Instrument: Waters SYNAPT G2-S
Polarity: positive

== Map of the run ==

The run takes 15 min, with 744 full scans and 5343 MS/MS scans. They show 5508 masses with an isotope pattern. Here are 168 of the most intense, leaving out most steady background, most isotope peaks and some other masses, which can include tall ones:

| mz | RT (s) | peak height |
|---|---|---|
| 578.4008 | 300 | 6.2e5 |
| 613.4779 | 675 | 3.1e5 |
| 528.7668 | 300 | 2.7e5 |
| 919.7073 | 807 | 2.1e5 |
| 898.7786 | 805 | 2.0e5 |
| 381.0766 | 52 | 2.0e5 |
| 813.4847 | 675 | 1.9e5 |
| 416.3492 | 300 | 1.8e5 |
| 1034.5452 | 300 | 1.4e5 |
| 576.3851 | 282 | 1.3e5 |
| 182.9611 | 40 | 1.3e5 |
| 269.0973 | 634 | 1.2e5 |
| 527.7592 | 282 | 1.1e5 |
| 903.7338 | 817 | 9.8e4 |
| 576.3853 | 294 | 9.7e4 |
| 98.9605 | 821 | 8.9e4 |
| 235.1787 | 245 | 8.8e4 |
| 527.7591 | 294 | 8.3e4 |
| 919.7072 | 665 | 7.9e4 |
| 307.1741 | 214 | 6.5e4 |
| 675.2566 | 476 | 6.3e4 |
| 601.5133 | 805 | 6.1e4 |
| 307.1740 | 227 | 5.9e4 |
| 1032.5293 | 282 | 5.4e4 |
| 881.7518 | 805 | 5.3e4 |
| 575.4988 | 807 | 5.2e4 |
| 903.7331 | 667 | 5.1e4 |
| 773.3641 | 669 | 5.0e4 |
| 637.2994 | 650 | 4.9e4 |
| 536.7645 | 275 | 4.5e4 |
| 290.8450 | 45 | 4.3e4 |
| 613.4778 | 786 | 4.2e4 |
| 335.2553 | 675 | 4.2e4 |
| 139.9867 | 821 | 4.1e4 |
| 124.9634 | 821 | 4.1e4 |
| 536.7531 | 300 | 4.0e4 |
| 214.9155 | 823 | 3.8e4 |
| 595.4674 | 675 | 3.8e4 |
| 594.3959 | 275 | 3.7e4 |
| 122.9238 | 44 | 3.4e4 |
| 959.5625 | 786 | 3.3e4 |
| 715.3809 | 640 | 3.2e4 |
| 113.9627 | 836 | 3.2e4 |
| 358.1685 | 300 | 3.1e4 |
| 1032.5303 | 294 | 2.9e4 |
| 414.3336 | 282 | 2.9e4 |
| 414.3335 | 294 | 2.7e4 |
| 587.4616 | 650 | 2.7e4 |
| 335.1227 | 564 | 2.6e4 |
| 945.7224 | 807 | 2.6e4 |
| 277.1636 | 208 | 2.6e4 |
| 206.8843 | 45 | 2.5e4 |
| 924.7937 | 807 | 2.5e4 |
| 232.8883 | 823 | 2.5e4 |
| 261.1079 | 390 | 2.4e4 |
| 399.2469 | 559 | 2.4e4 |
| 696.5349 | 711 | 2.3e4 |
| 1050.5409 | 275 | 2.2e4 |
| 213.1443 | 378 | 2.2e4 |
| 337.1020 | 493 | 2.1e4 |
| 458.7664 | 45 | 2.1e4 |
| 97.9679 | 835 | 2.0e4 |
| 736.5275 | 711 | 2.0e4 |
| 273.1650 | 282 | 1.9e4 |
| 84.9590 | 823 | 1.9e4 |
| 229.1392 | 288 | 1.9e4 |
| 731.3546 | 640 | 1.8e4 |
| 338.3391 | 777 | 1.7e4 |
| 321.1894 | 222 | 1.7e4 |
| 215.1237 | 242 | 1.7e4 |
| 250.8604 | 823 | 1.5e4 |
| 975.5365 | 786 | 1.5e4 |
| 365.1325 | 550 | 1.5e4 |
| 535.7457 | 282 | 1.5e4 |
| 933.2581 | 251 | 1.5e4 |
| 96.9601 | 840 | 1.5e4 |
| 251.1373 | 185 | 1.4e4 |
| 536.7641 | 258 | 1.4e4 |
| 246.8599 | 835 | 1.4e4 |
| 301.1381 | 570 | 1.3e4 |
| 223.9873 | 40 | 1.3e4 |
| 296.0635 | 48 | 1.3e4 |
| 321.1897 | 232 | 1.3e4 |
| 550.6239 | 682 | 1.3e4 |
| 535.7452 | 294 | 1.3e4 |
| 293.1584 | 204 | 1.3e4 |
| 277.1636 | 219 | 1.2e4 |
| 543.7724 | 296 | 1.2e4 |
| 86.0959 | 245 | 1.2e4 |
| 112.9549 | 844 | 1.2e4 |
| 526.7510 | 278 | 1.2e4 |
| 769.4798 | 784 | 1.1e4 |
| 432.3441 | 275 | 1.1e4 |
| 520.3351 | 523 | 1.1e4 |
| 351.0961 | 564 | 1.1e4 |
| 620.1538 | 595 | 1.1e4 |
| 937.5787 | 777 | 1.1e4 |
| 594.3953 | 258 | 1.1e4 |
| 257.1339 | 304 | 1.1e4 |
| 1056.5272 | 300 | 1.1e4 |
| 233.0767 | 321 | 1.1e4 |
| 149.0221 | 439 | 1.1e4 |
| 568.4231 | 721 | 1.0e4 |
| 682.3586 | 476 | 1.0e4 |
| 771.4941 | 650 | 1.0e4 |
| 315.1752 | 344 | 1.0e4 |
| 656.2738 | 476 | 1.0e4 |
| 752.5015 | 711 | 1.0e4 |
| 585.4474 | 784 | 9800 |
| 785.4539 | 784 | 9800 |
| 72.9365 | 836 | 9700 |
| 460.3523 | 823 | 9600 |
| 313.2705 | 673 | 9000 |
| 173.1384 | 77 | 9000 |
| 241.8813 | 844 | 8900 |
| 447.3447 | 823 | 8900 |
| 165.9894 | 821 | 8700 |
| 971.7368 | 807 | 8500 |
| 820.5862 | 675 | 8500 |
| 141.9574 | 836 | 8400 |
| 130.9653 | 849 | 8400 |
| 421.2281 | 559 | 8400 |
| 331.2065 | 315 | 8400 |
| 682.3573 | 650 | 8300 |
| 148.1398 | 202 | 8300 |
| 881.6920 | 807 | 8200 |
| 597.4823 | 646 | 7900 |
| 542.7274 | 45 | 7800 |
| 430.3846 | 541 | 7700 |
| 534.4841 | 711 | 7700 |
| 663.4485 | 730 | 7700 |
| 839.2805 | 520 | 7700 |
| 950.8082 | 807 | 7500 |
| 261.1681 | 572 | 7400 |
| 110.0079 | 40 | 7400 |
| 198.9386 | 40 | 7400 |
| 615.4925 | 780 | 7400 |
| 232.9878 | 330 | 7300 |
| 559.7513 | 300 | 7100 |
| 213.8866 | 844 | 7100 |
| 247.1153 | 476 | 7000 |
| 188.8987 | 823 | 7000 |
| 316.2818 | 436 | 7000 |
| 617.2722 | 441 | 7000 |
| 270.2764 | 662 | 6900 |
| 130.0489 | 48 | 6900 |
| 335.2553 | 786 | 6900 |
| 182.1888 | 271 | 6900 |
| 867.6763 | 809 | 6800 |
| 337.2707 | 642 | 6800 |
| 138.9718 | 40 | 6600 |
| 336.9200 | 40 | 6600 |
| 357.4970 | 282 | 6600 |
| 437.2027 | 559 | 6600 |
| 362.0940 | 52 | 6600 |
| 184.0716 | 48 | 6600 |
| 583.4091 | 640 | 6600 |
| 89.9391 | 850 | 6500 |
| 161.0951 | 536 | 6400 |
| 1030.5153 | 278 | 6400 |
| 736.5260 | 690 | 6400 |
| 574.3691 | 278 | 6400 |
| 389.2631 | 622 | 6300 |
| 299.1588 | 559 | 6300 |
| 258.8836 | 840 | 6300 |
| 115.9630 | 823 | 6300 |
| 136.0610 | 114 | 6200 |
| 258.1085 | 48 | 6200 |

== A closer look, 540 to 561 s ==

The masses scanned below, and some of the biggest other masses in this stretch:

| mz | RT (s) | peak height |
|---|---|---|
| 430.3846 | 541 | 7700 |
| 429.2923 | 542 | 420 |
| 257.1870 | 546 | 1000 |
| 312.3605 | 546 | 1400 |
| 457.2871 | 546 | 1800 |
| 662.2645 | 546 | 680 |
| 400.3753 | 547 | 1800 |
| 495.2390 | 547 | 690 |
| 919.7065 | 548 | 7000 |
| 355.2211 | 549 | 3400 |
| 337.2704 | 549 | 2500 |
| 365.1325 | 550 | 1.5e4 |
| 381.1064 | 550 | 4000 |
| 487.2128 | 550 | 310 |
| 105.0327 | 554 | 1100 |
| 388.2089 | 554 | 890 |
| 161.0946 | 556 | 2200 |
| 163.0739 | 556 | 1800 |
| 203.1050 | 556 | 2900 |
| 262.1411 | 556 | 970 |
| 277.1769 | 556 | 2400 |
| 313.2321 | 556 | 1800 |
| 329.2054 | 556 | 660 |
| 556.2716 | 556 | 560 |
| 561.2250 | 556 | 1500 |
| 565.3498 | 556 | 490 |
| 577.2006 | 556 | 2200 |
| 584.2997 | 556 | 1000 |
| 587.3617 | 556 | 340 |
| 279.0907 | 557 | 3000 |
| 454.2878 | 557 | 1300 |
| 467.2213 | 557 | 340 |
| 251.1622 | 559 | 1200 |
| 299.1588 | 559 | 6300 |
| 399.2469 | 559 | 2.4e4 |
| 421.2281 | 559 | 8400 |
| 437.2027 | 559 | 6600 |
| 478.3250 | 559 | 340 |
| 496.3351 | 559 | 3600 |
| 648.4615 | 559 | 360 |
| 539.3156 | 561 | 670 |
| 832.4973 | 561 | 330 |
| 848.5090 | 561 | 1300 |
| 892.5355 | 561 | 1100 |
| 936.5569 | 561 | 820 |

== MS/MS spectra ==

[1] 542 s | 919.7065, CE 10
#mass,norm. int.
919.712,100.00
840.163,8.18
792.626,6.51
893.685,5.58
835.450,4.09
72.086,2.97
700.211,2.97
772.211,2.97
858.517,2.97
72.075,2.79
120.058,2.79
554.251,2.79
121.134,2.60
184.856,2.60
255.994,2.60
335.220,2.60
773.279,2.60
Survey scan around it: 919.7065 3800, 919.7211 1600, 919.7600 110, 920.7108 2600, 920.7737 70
Ion formula probably C57H100KO6+. This ion alone may not settle the call.

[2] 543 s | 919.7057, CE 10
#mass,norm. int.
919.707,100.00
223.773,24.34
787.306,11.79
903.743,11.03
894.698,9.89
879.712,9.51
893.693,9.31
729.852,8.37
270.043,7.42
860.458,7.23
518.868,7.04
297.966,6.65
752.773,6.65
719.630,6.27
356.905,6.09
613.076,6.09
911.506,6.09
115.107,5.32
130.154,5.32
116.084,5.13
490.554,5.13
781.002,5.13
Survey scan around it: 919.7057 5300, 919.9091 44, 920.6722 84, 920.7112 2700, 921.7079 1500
Ion formula probably C57H100KO6+. This ion alone may not settle the call.

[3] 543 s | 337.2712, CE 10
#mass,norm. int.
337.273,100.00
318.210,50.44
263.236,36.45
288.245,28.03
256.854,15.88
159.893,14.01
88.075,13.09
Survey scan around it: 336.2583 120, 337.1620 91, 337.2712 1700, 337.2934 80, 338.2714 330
Ion formula probably C21H37O3+.

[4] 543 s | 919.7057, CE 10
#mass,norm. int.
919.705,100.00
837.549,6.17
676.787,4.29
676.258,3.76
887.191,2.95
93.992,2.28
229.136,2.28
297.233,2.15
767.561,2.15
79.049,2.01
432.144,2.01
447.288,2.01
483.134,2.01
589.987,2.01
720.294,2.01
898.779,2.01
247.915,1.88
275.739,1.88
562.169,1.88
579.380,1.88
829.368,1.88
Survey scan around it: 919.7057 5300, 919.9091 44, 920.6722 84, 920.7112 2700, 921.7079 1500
Ion formula probably C57H100KO6+. This ion alone may not settle the call.

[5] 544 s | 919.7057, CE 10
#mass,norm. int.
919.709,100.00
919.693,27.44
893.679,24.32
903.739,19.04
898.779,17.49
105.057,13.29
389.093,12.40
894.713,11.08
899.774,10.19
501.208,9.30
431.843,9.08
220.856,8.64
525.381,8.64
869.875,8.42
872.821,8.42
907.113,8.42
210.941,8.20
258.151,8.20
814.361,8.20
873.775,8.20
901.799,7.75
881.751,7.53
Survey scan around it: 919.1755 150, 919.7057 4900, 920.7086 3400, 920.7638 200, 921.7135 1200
Ion formula probably C57H100KO6+. This ion alone may not settle the call.

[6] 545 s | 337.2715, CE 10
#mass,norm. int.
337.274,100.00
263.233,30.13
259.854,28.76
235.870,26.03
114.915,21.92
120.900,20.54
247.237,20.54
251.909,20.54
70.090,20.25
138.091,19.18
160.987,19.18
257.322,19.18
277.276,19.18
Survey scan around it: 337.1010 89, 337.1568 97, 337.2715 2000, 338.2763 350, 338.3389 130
Ion formula probably C21H37O3+. Much of the strong signal is not assigned to this ion.

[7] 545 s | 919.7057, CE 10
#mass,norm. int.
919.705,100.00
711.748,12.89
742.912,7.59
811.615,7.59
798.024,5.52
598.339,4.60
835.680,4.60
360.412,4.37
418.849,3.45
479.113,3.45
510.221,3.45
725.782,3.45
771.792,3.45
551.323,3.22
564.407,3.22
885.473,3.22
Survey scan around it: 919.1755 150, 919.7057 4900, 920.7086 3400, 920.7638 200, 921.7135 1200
Ion formula probably C57H100KO6+. This ion alone may not settle the call.

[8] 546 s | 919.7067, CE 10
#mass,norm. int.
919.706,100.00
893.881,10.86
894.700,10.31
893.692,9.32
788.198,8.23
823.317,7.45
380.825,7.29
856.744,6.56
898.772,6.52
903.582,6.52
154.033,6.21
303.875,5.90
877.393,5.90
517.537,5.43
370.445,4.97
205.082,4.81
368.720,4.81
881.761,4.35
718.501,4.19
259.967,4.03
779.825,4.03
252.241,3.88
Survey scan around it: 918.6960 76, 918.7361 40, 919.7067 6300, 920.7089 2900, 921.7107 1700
Ion formula probably C57H100KO6+. This ion alone may not settle the call.

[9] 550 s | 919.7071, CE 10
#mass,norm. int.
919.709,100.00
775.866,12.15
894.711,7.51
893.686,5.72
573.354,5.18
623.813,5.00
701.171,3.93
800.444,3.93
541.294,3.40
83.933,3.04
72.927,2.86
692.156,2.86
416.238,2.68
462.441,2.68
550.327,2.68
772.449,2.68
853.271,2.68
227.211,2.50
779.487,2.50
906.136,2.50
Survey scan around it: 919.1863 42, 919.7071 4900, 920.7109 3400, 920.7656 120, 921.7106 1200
Ion formula probably C57H100KO6+. This ion alone may not settle the call.

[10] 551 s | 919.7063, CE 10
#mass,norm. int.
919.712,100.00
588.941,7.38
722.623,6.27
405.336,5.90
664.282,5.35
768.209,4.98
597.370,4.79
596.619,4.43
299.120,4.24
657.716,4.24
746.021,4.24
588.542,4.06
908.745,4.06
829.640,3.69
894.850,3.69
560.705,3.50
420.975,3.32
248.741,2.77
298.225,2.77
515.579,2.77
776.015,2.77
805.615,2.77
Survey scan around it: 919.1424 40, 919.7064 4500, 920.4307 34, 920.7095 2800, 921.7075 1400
Ion formula probably C57H100KO6+. This ion alone may not settle the call.

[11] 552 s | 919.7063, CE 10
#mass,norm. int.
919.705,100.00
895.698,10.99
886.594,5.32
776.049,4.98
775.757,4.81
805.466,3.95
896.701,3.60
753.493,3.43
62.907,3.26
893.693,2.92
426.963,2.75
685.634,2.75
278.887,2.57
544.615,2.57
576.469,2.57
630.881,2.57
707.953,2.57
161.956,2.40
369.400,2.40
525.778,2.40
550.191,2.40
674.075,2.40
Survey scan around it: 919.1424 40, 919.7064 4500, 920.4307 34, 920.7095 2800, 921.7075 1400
Ion formula probably C57H100KO6+. This ion alone may not settle the call.

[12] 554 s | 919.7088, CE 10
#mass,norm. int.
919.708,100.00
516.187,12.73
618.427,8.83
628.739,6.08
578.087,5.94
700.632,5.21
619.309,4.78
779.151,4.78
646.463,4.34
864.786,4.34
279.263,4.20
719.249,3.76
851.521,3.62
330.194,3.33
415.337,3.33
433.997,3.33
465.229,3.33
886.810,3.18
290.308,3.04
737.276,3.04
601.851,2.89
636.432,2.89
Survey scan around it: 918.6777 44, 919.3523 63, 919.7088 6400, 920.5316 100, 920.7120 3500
Ion formula C57H100KO6+; adduct and structure open. This ion alone may not settle the call.

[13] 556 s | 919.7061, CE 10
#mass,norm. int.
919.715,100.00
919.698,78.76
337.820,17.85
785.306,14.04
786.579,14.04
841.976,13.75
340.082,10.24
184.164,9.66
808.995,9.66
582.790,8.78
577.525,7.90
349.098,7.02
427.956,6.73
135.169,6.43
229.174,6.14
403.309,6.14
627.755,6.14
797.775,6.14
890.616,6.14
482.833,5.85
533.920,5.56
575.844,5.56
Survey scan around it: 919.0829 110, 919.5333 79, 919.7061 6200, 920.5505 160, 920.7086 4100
Ion formula probably C57H100KO6+. This ion alone may not settle the call.

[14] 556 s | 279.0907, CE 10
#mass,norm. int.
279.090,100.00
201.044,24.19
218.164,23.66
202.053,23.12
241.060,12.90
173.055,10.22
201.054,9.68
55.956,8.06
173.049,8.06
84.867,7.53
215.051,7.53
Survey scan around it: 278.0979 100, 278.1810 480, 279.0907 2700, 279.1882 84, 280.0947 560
Neutral losses: C6H6 to 201.044. Ion formula C18H16OP+; adduct and structure open.

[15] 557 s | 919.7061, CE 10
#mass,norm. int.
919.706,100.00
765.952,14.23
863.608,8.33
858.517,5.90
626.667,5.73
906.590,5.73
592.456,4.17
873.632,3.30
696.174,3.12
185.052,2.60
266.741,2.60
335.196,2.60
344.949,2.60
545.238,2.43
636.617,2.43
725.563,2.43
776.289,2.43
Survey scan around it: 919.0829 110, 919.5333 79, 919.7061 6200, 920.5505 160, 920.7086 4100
Ion formula probably C57H100KO6+. This ion alone may not settle the call.

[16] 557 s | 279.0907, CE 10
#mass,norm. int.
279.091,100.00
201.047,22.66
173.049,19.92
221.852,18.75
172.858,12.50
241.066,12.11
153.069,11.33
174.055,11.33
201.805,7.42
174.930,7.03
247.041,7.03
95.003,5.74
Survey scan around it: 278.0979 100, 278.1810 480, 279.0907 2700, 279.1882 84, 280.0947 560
Tentatively Triphenylphosphine oxide, O=P(c1ccccc1)(c1ccccc1)c1ccccc1 (C18H15OP, [M+H]+).

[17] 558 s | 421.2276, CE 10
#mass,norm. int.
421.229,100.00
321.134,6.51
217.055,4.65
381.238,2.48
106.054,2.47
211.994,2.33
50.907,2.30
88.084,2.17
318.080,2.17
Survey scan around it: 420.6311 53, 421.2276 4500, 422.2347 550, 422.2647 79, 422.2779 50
Ion formula probably C18H39NaO7P+. This ion alone may not settle the call.

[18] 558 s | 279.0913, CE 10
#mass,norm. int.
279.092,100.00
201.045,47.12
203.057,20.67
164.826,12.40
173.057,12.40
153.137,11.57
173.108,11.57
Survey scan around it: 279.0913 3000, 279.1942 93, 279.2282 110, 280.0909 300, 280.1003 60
Neutral losses: C6H6 to 201.045. Ion formula C18H16OP+; adduct and structure open. This scan alone may not settle the call.

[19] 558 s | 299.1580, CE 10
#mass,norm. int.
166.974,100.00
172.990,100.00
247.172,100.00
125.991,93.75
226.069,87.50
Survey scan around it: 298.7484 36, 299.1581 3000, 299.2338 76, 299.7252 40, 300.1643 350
Ion formula C12H28O6P+; adduct and structure open. Possibly formed in the source. Much of the strong signal is not assigned to this ion.

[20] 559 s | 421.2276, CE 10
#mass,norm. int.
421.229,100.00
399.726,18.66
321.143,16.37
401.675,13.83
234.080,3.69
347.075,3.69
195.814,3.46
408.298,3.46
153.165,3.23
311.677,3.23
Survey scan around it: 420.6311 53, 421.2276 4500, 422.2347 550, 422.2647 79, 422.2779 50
Ion formula C18H39NaO7P+; adduct and structure open. This ion alone may not settle the call.

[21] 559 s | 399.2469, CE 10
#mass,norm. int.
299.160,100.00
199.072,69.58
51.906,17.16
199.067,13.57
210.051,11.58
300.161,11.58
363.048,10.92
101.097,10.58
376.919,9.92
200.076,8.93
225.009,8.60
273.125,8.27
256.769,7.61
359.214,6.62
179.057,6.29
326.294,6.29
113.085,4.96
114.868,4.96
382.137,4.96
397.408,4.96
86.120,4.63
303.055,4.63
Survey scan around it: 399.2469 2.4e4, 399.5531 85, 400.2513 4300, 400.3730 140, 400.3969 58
Appears at about the same time as scan 17, and together they fit one molecule, C18H39O7P, as [M+Na]+ there and [M+H]+ here. Fragments: 299.160 C12H28O6P+, 199.072 C6H16O5P+, 101.097 C6H13O+. Tentatively Tri(butoxyethyl)phosphate, CCCCOCCOP(=O)(OCCOCCCC)OCCOCCCC or a related isomer (C18H39O7P, [M+H]+). Likely class: Organic phosphoric acids and derivatives.
Candidates for C18H39O7P [M+H]+, with the chance of each: Tri(butoxyethyl)phosphate, CCCCOCCOP(=O)(OCCOCCCC)OCCOCCCC 70%; tris[1-(2-methylpropoxy)ethyl] phosphate, CC(C)COC(C)OP(=O)(OC(C)OCC(C)C)OC(C)OCC(C)C 8%; something else 22%

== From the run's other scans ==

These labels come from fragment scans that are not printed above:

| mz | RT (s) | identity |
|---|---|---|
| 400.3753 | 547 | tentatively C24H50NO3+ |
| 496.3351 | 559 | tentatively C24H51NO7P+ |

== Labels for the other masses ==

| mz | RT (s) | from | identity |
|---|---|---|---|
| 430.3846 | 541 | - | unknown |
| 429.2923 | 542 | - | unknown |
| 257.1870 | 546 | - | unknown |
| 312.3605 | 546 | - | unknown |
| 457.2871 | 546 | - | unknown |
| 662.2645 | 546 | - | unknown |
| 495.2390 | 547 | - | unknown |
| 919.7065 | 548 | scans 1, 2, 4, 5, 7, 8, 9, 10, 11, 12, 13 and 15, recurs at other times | tentatively C57H100KO6+ (perhaps background, or a peak's tail) |
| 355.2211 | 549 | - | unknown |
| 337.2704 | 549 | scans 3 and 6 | tentatively C21H37O3+ |
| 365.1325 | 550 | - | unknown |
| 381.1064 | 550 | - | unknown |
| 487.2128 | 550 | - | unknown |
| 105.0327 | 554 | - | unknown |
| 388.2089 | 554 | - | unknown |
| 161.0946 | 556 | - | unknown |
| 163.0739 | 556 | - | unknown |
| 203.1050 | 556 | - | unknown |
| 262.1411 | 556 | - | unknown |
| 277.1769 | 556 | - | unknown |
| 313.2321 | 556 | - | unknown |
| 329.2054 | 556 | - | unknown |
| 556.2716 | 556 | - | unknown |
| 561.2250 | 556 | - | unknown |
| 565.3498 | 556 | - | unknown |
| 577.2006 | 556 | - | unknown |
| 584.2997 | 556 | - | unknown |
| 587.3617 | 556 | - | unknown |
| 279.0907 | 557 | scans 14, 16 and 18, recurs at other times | tentatively Triphenylphosphine oxide, C18H15OP [M+H]+, usually a lab contaminant (perhaps background, or a peak's tail) |
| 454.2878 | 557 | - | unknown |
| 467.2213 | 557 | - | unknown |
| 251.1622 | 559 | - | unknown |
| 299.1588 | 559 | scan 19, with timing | C12H28O6P+, probably an in-source fragment of the molecule that gives 399.2469 (tentatively Tri(butoxyethyl)phosphate or an isomer), usually a lab contaminant |
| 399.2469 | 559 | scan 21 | tentatively Tri(butoxyethyl)phosphate or an isomer, C18H39O7P [M+H]+, usually a lab contaminant |
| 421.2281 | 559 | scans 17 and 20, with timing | probably [M+Na]+ of the molecule that gives 399.2469 (tentatively Tri(butoxyethyl)phosphate or an isomer), usually a lab contaminant |
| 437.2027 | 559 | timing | probably [M+K]+ of the molecule that gives 399.2469 (tentatively Tri(butoxyethyl)phosphate or an isomer), usually a lab contaminant |
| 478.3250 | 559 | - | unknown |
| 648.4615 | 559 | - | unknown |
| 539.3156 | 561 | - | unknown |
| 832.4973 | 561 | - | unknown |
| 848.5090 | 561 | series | probably an ethoxylated polymer, one of a series 44.026 Da apart in neutral mass |
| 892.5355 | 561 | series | probably an ethoxylated polymer, one of a series 44.026 Da apart in neutral mass |
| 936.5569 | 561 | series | probably an ethoxylated polymer, one of a series 44.026 Da apart in neutral mass |

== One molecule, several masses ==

- At 559 s, 4 masses probably come from one molecule, tentatively Tri(butoxyethyl)phosphate or an isomer (C18H39O7P), usually a lab contaminant: 399.2469 [M+H]+, 421.2281 [M+Na]+, 437.2027 [M+K]+ and 299.1588 fragment.